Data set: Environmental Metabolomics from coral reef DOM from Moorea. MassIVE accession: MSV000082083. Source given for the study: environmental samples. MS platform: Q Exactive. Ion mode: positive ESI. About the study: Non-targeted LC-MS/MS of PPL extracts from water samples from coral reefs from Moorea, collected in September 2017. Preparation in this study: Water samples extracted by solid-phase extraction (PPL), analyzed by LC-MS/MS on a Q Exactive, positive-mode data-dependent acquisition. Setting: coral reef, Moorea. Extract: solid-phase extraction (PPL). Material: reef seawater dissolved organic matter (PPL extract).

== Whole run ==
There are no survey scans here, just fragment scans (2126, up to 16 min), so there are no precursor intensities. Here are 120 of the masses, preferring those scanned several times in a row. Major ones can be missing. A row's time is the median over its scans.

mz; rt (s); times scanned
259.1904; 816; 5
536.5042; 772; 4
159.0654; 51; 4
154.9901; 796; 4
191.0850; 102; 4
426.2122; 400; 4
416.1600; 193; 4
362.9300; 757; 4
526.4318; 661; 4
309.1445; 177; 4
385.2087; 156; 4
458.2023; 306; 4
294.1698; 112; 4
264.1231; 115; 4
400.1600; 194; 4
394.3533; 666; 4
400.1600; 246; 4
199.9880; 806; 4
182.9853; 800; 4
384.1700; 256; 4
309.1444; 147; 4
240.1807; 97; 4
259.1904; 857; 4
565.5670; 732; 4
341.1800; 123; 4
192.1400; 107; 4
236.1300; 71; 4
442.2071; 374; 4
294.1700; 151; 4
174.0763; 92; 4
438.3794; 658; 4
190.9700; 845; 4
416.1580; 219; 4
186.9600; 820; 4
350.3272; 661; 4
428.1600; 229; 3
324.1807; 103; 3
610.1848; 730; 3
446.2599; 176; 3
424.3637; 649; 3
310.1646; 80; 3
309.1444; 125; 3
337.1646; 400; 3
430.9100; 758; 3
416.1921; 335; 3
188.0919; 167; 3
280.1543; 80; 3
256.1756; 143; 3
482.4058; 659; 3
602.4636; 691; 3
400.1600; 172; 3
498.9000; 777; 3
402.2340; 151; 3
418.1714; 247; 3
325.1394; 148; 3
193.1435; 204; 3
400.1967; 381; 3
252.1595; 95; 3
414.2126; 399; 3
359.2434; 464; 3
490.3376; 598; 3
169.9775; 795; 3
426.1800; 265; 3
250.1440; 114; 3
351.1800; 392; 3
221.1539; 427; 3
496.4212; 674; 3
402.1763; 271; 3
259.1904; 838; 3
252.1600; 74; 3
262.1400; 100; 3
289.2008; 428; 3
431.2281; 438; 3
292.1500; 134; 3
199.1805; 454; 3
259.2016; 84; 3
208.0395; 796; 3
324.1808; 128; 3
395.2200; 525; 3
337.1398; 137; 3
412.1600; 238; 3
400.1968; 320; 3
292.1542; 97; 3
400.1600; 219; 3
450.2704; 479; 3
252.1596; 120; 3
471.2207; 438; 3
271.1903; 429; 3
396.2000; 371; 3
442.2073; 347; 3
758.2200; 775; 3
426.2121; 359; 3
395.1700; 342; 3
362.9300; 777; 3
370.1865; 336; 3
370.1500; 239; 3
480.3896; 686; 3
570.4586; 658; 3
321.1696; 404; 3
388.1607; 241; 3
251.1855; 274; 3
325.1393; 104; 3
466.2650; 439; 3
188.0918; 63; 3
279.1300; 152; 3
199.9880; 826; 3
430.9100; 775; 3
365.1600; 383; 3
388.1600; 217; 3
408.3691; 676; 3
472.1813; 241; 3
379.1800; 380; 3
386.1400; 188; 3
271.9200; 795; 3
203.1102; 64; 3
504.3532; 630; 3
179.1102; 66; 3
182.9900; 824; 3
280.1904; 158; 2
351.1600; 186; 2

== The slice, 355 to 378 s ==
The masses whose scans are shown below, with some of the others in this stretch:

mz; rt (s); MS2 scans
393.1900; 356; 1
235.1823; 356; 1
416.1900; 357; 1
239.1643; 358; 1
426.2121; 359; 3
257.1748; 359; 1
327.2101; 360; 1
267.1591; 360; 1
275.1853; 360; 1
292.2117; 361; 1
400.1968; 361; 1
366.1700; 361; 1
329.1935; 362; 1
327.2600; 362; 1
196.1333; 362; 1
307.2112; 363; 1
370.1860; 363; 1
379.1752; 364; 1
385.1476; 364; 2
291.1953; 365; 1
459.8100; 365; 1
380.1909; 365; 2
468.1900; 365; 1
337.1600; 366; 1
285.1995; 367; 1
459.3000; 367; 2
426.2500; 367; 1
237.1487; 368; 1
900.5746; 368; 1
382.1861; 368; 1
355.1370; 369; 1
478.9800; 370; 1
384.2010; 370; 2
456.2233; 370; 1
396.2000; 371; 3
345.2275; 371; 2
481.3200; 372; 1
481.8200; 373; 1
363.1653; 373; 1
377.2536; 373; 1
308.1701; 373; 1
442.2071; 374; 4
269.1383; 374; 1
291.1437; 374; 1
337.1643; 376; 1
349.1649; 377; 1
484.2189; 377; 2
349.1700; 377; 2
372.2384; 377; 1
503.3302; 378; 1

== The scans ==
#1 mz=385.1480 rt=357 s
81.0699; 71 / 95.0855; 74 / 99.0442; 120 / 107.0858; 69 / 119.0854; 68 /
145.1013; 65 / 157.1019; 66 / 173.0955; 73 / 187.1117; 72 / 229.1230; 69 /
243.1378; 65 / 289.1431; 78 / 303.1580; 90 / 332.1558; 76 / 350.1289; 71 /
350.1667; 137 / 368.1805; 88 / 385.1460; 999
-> Likely formula C16H26O9 ([M+Na]+, ion C16H26NaO9+). Another ion of the same compound would help confirm this.
Assigned peaks: 81.0699: C6H9+ | 95.0855: C7H11+ | 99.0442: C5H7O2+ | 107.0858: C8H11+ | 119.0854: C9H11+ | 145.1013: C11H13+ | 157.1019: C12H13+ | 173.0955: C12H13O+ | 187.1117: C13H15O+ | 229.1230: C15H17O2+ | 385.1460: C16H26NaO9+ (precursor)

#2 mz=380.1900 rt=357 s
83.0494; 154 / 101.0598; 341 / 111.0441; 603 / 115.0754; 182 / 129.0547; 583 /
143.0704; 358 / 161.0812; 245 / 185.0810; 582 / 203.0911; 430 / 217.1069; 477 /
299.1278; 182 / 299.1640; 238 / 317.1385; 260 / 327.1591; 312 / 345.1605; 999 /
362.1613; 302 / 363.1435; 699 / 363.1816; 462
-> Comes out with scan 1, and together they fit one molecule, C16H26O9, as [M+Na]+ there and [M+NH4]+ here. The ion is then C16H30NO9+.
Assigned peaks: 83.0494: C5H7O+ | 101.0598: C5H9O2+ | 111.0441: C6H7O2+ | 115.0754: C6H11O2+ | 129.0547: C6H9O3+ | 143.0704: C7H11O3+ | 161.0812: C7H13O4+ | 185.0810: C9H13O4+ | 203.0911: C9H15O5+ | 217.1069: C10H17O5+

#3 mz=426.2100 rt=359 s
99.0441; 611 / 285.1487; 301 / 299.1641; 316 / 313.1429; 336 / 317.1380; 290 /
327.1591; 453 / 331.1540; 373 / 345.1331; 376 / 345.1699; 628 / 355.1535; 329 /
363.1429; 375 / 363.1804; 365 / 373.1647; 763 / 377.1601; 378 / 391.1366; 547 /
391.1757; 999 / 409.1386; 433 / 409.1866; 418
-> Fragments with one fitting formula: 99.0441 C5H7O2+.

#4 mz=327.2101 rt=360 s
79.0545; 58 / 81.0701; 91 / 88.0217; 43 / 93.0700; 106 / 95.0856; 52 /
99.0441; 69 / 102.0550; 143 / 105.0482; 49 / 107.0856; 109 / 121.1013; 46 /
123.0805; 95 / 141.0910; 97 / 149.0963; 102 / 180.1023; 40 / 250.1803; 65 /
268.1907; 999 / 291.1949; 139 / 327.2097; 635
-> Fragments with one fitting formula: 149.0963 C10H13O+, 141.0910 C8H13O2+, 123.0805 C8H11O+, 107.0856 C8H11+, 102.0550 C4H8NO2+, 99.0441 C5H7O2+, 95.0856 C7H11+, 93.0700 C7H9+, 81.0701 C6H9+, 79.0545 C6H7+.

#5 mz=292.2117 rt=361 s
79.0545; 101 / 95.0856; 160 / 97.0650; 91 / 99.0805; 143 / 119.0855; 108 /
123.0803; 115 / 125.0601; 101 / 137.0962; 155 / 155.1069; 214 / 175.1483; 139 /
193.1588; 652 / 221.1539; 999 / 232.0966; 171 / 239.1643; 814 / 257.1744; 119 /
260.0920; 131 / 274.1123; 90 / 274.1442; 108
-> Likely formula C14H26O5 ([M+NH4]+, ion C14H30NO5+).
Assigned peaks: 79.0545: C6H7+ | 95.0856: C7H11+ | 97.0650: C6H9O+ | 99.0805: C6H11O+ | 119.0855: C9H11+ | 123.0803: C8H11O+ | 125.0601: C7H9O2+ | 137.0962: C9H13O+ | 155.1069: C9H15O2+ | 175.1483: C13H19+ | 193.1588: C13H21O+ | 221.1539: C14H21O2+ | 239.1643: C14H23O3+ (loss of 2 H2O + NH3) | 257.1744: C14H25O4+ (loss of H2O + NH3)

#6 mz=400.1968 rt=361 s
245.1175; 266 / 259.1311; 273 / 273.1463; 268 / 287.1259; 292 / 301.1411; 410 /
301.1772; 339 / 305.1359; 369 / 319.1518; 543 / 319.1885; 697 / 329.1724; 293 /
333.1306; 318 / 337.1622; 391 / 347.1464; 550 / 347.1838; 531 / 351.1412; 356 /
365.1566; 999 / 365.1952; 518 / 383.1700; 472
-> Ion formula C19H30NO8+; adduct and structure open. This scan alone may not settle the call.

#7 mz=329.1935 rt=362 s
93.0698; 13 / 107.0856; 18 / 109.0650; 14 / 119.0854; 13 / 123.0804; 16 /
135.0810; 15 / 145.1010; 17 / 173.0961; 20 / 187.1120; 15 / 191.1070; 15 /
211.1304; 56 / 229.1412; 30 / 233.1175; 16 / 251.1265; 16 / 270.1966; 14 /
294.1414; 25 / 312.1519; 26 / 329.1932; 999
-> Fragments with one fitting formula: 145.1010 C11H13+, 135.0810 C9H11O+, 123.0804 C8H11O+, 119.0854 C9H11+, 109.0650 C7H9O+, 107.0856 C8H11+, 93.0698 C7H9+.

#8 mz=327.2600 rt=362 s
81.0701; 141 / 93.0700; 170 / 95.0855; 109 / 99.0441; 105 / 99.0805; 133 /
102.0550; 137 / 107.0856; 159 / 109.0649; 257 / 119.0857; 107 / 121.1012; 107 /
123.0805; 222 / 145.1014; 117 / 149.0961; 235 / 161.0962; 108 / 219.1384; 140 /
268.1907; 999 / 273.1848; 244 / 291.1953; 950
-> Fragments with one fitting formula: 123.0805 C8H11O+, 121.1012 C9H13+, 119.0857 C9H11+, 109.0649 C7H9O+, 107.0856 C8H11+, 102.0550 C4H8NO2+, 99.0805 C6H11O+, 99.0441 C5H7O2+, 95.0855 C7H11+, 93.0700 C7H9+, 81.0701 C6H9+.

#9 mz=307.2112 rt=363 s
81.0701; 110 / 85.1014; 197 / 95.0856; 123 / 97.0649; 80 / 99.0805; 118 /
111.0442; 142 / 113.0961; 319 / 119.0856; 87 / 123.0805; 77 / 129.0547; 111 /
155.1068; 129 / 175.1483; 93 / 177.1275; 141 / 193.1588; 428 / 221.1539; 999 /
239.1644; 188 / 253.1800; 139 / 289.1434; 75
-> Tentative composition C15H31O6+. Another ion of the same compound would help confirm this.
Assigned peaks: 81.0701: C6H9+ | 85.1014: C6H13+ | 95.0856: C7H11+ | 97.0649: C6H9O+ | 99.0805: C6H11O+ | 111.0442: C6H7O2+ | 113.0961: C7H13O+ | 119.0856: C9H11+ | 123.0805: C8H11O+ | 129.0547: C6H9O3+ | 155.1068: C9H15O2+ | 175.1483: C13H19+ | 177.1275: C12H17O+ | 193.1588: C13H21O+ | 221.1539: C14H21O2+ | 239.1644: C14H23O3+ | 253.1800: C15H25O3+ (loss of 3 H2O)

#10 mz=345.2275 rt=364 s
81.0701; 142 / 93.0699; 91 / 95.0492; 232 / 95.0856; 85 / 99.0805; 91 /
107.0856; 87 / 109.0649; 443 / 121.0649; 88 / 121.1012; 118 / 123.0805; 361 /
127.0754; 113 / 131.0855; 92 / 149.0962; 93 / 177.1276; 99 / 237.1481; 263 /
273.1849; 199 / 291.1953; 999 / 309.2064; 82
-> [M+H]+ of C18H32O6; a weak lead is delta14-9-PhytoF, CCC(O)C=CC(O)C1CC(O)C(CCCCCCCC(=O)O)O1 or something close to it.
Ranked candidates for C18H32O6 [M+H]+: delta14-9-PhytoF, CCC(O)C=CC(O)C1CC(O)C(CCCCCCCC(=O)O)O1 8% | FA 18:2+4O, CCC(O)C1CC(O)C(C=CC(O)CCCCCCCC(=O)O)O1 5% | delta14-10-PhytoF, CCC(O)C=CC1OC(C(O)CCCCCCCC(=O)O)CC1O 4% | not listed 83%
Assigned peaks: 81.0701: C6H9+ | 93.0699: C7H9+ | 95.0492: C6H7O+ | 95.0856: C7H11+ | 99.0805: C6H11O+ | 107.0856: C8H11+ | 109.0649: C7H9O+ | 121.0649: C8H9O+ | 121.1012: C9H13+ | 123.0805: C8H11O+ | 127.0754: C7H11O2+ | 131.0855: C10H11+ | 149.0962: C10H13O+ | 177.1276: C12H17O+ | 273.1849: C18H25O2+ | 291.1953: C18H27O3+ (loss of 3 H2O) | 309.2064: C18H29O4+ (loss of 2 H2O)

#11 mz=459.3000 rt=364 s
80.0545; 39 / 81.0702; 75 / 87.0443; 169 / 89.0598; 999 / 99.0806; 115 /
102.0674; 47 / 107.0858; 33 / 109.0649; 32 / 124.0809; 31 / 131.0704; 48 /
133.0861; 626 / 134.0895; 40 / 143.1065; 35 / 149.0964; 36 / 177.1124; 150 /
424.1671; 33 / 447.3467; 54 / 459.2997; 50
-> Fragments with one fitting formula: 133.0861 C6H13O3+, 99.0806 C6H11O+, 89.0598 C4H9O2+, 87.0443 C4H7O2+, 81.0702 C6H9+. Possible markers: 133.0861 (polyethylene glycol unit), 89.0598 (polyethylene glycol unit).

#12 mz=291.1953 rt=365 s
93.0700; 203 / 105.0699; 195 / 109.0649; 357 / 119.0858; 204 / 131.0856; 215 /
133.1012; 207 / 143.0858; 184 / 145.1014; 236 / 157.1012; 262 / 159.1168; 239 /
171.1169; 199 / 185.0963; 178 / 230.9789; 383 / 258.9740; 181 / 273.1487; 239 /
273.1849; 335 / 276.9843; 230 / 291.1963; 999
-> Tentative composition C18H27O3+.
Assigned peaks: 93.0700: C7H9+ | 105.0699: C8H9+ | 109.0649: C7H9O+ | 119.0858: C9H11+ | 131.0856: C10H11+ | 133.1012: C10H13+ | 143.0858: C11H11+ | 145.1014: C11H13+ | 157.1012: C12H13+ | 159.1168: C12H15+ | 171.1169: C13H15+ | 273.1849: C18H25O2+ (loss of H2O) | 291.1963: C18H27O3+ (precursor)

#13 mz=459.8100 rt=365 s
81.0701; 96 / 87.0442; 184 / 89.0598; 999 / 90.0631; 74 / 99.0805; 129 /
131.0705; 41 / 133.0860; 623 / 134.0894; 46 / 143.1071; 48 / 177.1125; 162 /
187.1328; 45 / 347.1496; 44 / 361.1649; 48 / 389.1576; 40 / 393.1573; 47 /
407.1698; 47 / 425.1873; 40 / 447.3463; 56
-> Fragments with one fitting formula: 133.0860 C6H13O3+, 99.0805 C6H11O+, 89.0598 C4H9O2+, 87.0442 C4H7O2+, 81.0701 C6H9+. Possible markers: 133.0860 (polyethylene glycol unit), 89.0598 (polyethylene glycol unit).

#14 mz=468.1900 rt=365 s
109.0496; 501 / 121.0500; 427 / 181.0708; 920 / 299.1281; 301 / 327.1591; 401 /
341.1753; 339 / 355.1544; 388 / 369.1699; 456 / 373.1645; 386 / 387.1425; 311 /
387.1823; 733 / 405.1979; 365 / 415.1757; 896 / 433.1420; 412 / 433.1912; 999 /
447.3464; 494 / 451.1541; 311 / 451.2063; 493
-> Fragments with one fitting formula: 121.0500 C4H9O4+, 109.0496 C3H9O4+.

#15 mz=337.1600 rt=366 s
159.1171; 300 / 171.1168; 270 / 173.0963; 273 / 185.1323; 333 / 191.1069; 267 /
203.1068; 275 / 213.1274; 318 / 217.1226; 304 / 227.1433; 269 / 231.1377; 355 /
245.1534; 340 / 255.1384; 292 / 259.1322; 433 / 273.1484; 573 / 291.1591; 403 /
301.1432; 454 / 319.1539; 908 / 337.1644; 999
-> Probably not a sample metabolite as such: calcium adduct ion, CaC13H31NO4S+.

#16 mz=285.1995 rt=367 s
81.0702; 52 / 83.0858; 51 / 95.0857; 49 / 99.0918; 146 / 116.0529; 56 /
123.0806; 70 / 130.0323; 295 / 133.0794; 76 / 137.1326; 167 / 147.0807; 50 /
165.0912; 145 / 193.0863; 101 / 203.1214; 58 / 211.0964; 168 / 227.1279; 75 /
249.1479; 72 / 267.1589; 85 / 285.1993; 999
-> Fragments with one fitting formula: 137.1326 C10H17+, 123.0806 C8H11O+, 99.0918 C5H11N2+, 95.0857 C7H11+, 83.0858 C6H11+, 81.0702 C6H9+.

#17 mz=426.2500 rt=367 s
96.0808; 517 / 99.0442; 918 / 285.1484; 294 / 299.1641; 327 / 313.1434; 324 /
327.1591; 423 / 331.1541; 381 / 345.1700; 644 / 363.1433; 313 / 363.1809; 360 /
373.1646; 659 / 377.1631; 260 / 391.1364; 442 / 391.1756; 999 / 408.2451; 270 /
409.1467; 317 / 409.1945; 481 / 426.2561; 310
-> Tentative composition C22H36NO7+. This scan alone may not settle the call.

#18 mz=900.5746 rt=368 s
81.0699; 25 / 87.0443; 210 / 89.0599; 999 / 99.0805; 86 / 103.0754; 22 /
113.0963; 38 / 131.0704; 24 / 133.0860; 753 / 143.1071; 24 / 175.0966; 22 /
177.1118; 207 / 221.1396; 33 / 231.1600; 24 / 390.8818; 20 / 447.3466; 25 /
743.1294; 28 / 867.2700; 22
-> Tentative composition C40H86NO20+.
Assigned peaks: 87.0443: C4H7O2+ | 89.0599: C4H9O2+ | 99.0805: C6H11O+ | 133.0860: C6H13O3+ | 177.1118: C8H17O4+

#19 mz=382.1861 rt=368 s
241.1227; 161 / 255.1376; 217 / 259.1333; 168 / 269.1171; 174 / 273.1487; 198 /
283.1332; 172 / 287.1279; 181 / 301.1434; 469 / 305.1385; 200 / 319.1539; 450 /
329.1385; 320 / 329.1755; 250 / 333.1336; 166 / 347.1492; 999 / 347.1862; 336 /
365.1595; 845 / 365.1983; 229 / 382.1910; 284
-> Likely formula C19H24O7 ([M+NH4]+, ion C19H28NO7+).
Assigned peaks: 241.1227: C16H17O2+ | 255.1376: C17H19O2+ | 259.1333: C16H19O3+ | 269.1171: C17H17O3+ | 273.1487: C17H21O3+ | 283.1332: C18H19O3+ | 287.1279: C17H19O4+ | 301.1434: C18H21O4+ | 305.1385: C17H21O5+ (loss of C2H7NO2) | 319.1539: C18H23O5+ (loss of CH5NO2) | 329.1385: C19H21O5+ (loss of 2 H2O + NH3) | 333.1336: C18H21O6+ | 347.1492: C19H23O6+ (loss of H2O + NH3) | 365.1595: C19H25O7+ (loss of NH3)

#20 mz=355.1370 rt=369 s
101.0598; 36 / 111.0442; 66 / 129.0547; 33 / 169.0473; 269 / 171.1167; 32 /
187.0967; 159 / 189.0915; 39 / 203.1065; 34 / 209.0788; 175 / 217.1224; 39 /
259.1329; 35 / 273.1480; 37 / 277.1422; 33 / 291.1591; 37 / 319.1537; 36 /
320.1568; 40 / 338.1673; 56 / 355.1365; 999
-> Likely formula C15H24O8 ([M+Na]+, ion C15H24NaO8+).
Ranked candidates for C15H24O8 [M+Na]+: 6-[2-(5-carboxypentanoyloxy)propoxy]-6-oxohexanoic acid, CC(COC(=O)CCCCC(=O)O)OC(=O)CCCCC(=O)O 33% | 6-[3-(5-carboxypentanoyloxy)propoxy]-6-oxohexanoic acid, O=C(O)CCCCC(=O)OCCCOC(=O)CCCCC(=O)O 5% | not listed 62%
Assigned peaks: 101.0598: C5H9O2+ | 111.0442: C6H7O2+ | 129.0547: C6H9O3+ | 169.0473: C6H10NaO4+ | 171.1167: C13H15+ | 187.0967: C9H15O4+ | 189.0915: C12H13O2+ | 203.1065: C13H15O2+ | 209.0788: C9H14NaO4+ | 217.1224: C14H17O2+ | 277.1422: C14H22NaO4+ (loss of CH2O4) | 355.1365: C15H24NaO8+ (precursor)

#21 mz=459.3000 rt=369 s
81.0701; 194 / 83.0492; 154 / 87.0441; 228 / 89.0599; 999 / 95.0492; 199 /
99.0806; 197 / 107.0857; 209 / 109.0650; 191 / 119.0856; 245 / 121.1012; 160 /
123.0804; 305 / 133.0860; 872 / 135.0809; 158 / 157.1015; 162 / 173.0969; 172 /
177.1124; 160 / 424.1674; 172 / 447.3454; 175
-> Fragments with one fitting formula: 157.1015 C12H13+, 135.0809 C9H11O+, 133.0860 C6H13O3+, 123.0804 C8H11O+, 121.1012 C9H13+, 119.0856 C9H11+, 109.0650 C7H9O+, 107.0857 C8H11+, 99.0806 C6H11O+, 95.0492 C6H7O+, 89.0599 C4H9O2+, 87.0441 C4H7O2+, 83.0492 C5H7O+, 81.0701 C6H9+. Possible markers: 133.0860 (polyethylene glycol unit), 89.0599 (polyethylene glycol unit).

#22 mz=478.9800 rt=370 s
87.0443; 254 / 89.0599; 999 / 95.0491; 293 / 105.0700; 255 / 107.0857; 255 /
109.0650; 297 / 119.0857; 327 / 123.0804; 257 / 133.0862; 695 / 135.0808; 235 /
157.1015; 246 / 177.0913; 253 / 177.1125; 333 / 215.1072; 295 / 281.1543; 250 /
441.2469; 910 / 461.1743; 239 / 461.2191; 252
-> Fragments with one fitting formula: 157.1015 C12H13+, 135.0808 C9H11O+, 133.0862 C6H13O3+, 123.0804 C8H11O+, 119.0857 C9H11+, 109.0650 C7H9O+, 107.0857 C8H11+, 105.0700 C8H9+, 95.0491 C6H7O+, 89.0599 C4H9O2+, 87.0443 C4H7O2+. Possible markers: 133.0862 (polyethylene glycol unit), 89.0599 (polyethylene glycol unit).

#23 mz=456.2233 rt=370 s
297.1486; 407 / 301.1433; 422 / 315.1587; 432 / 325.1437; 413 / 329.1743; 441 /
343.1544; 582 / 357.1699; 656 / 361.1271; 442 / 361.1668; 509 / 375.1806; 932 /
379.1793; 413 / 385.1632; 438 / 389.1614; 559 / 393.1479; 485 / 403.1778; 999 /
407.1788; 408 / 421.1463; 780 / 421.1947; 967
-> Ion formula C22H34NO9+; adduct and structure open.
Assigned peaks: 297.1486: C19H21O3+ | 315.1587: C19H23O4+ | 325.1437: C20H21O4+ | 329.1743: C20H25O4+ | 343.1544: C20H23O5+ | 357.1699: C21H25O5+ | 361.1271: C19H21O7+ | 375.1806: C21H27O6+

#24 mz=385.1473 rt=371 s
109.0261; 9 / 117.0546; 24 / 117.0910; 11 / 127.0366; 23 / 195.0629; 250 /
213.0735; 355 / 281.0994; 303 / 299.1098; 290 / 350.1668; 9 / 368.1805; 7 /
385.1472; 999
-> [M+Na]+ of C16H26O9, probably CC(O)CC(=O)OC(C)CC(=O)OC(C)CC(=O)OC(C)CC(=O)O. Class: Carboxylic acids and derivatives.
Ranked candidates for C16H26O9 [M+Na]+: CC(O)CC(=O)OC(C)CC(=O)OC(C)CC(=O)OC(C)CC(=O)O 78% | not listed 22%
Assigned peaks: 117.0546: C5H9O3+ | 127.0366: C4H8NaO3+ | 195.0629: C8H12NaO4+ | 213.0735: C8H14NaO5+ | 281.0994: C12H18NaO6+ | 299.1098: C12H20NaO7+ (loss of C4H6O2) | 385.1472: C16H26NaO9+ (precursor)

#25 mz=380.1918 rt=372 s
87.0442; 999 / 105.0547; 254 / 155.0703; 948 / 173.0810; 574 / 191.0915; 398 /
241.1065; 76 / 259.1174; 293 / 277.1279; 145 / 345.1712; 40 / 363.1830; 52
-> Comes out with scan 24, and together they fit one molecule, C16H26O9, as [M+Na]+ there and [M+NH4]+ here. [M+NH4]+ of C16H26O9, probably CC(O)CC(=O)OC(C)CC(=O)OC(C)CC(=O)OC(C)CC(=O)O. Class: Carboxylic acids and derivatives.
Ranked candidates for C16H26O9 [M+NH4]+: CC(O)CC(=O)OC(C)CC(=O)OC(C)CC(=O)OC(C)CC(=O)O 71% | not listed 29%
Assigned peaks: 87.0442: C4H7O2+ | 105.0547: C4H9O3+ | 155.0703: C8H11O3+ | 173.0810: C8H13O4+ | 191.0915: C8H15O5+ | 259.1174: C12H19O6+ | 277.1279: C12H21O7+

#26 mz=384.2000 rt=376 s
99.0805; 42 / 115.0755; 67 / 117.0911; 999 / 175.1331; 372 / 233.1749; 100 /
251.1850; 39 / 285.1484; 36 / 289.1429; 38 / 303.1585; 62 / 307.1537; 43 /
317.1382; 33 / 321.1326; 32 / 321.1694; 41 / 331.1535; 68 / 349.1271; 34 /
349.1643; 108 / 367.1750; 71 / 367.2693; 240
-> Likely formula C19H26O7 ([M+NH4]+, ion C19H30NO7+).
Assigned peaks: 99.0805: C6H11O+ | 115.0755: C6H11O2+ | 117.0911: C6H13O2+ | 175.1331: C9H19O3+ | 233.1749: C12H25O4+ | 303.1585: C18H23O4+ | 307.1537: C17H23O5+ (loss of C2H7NO2) | 321.1694: C18H25O5+ (loss of CH5NO2) | 331.1535: C19H23O5+ (loss of 2 H2O + NH3) | 349.1643: C19H25O6+ (loss of H2O + NH3) | 367.1750: C19H27O7+ (loss of NH3)

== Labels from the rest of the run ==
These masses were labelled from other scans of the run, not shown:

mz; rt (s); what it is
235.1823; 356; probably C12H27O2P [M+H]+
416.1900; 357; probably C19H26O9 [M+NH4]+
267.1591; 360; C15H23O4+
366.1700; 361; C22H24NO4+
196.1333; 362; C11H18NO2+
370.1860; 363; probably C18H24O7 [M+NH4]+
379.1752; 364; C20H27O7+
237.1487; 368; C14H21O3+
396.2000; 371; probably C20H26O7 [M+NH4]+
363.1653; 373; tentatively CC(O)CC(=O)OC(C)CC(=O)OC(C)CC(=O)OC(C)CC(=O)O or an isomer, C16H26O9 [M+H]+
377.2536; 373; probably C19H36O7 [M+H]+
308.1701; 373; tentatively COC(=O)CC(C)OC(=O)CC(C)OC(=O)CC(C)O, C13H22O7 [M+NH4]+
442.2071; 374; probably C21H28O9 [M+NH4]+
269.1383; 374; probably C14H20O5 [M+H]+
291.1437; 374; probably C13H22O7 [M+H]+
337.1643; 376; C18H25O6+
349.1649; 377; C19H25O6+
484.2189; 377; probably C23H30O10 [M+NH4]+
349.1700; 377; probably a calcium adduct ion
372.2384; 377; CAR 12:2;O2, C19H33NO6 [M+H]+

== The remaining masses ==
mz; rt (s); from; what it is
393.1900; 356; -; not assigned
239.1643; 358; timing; probably [M+H-2H2O]+ of the molecule that gives 292.2117 (C14H26O5)
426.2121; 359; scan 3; not assigned
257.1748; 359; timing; probably [M+H-H2O]+ of the molecule that gives 292.2117 (C14H26O5)
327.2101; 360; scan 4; not assigned
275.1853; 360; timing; probably [M+H]+ of the molecule that gives 292.2117 (C14H26O5)
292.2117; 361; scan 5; probably C14H26O5 [M+NH4]+
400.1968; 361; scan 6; probably C19H30NO8+
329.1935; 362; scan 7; not assigned
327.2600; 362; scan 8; not assigned
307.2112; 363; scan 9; tentatively C15H31O6+
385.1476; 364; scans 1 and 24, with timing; probably [M+Na]+ of the molecule that gives 380.1909 (C16H26O9)
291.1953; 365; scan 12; tentatively C18H27O3+
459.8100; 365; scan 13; not assigned
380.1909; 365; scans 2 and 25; likely CC(O)CC(=O)OC(C)CC(=O)OC(C)CC(=O)OC(C)CC(=O)O, C16H26O9 [M+NH4]+
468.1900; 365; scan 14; not assigned
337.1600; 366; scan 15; probably a calcium adduct ion
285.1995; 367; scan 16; not assigned
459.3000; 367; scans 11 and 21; not assigned
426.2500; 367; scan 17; tentatively C22H36NO7+
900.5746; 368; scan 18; tentatively C40H86NO20+
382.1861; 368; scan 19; probably C19H24O7 [M+NH4]+
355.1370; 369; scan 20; probably C15H24O8 [M+Na]+
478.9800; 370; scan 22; not assigned
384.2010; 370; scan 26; probably C19H26O7 [M+NH4]+
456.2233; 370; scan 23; C22H34NO9+
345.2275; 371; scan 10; tentatively delta14-9-PhytoF or an isomer, C18H32O6 [M+H]+
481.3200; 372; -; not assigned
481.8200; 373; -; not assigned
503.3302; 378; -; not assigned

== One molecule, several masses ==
- At 361 s, 4 masses probably come from one molecule, C14H26O5: 292.2117 [M+NH4]+, 275.1853 [M+H]+, 257.1748 [M+H-H2O]+ and 239.1643 [M+H-2H2O]+.
- At 365 s, 2 masses probably come from one molecule, likely CC(O)CC(=O)OC(C)CC(=O)OC(C)CC(=O)OC(C)CC(=O)O (C16H26O9): 380.1909 [M+NH4]+ and 385.1476 [M+Na]+.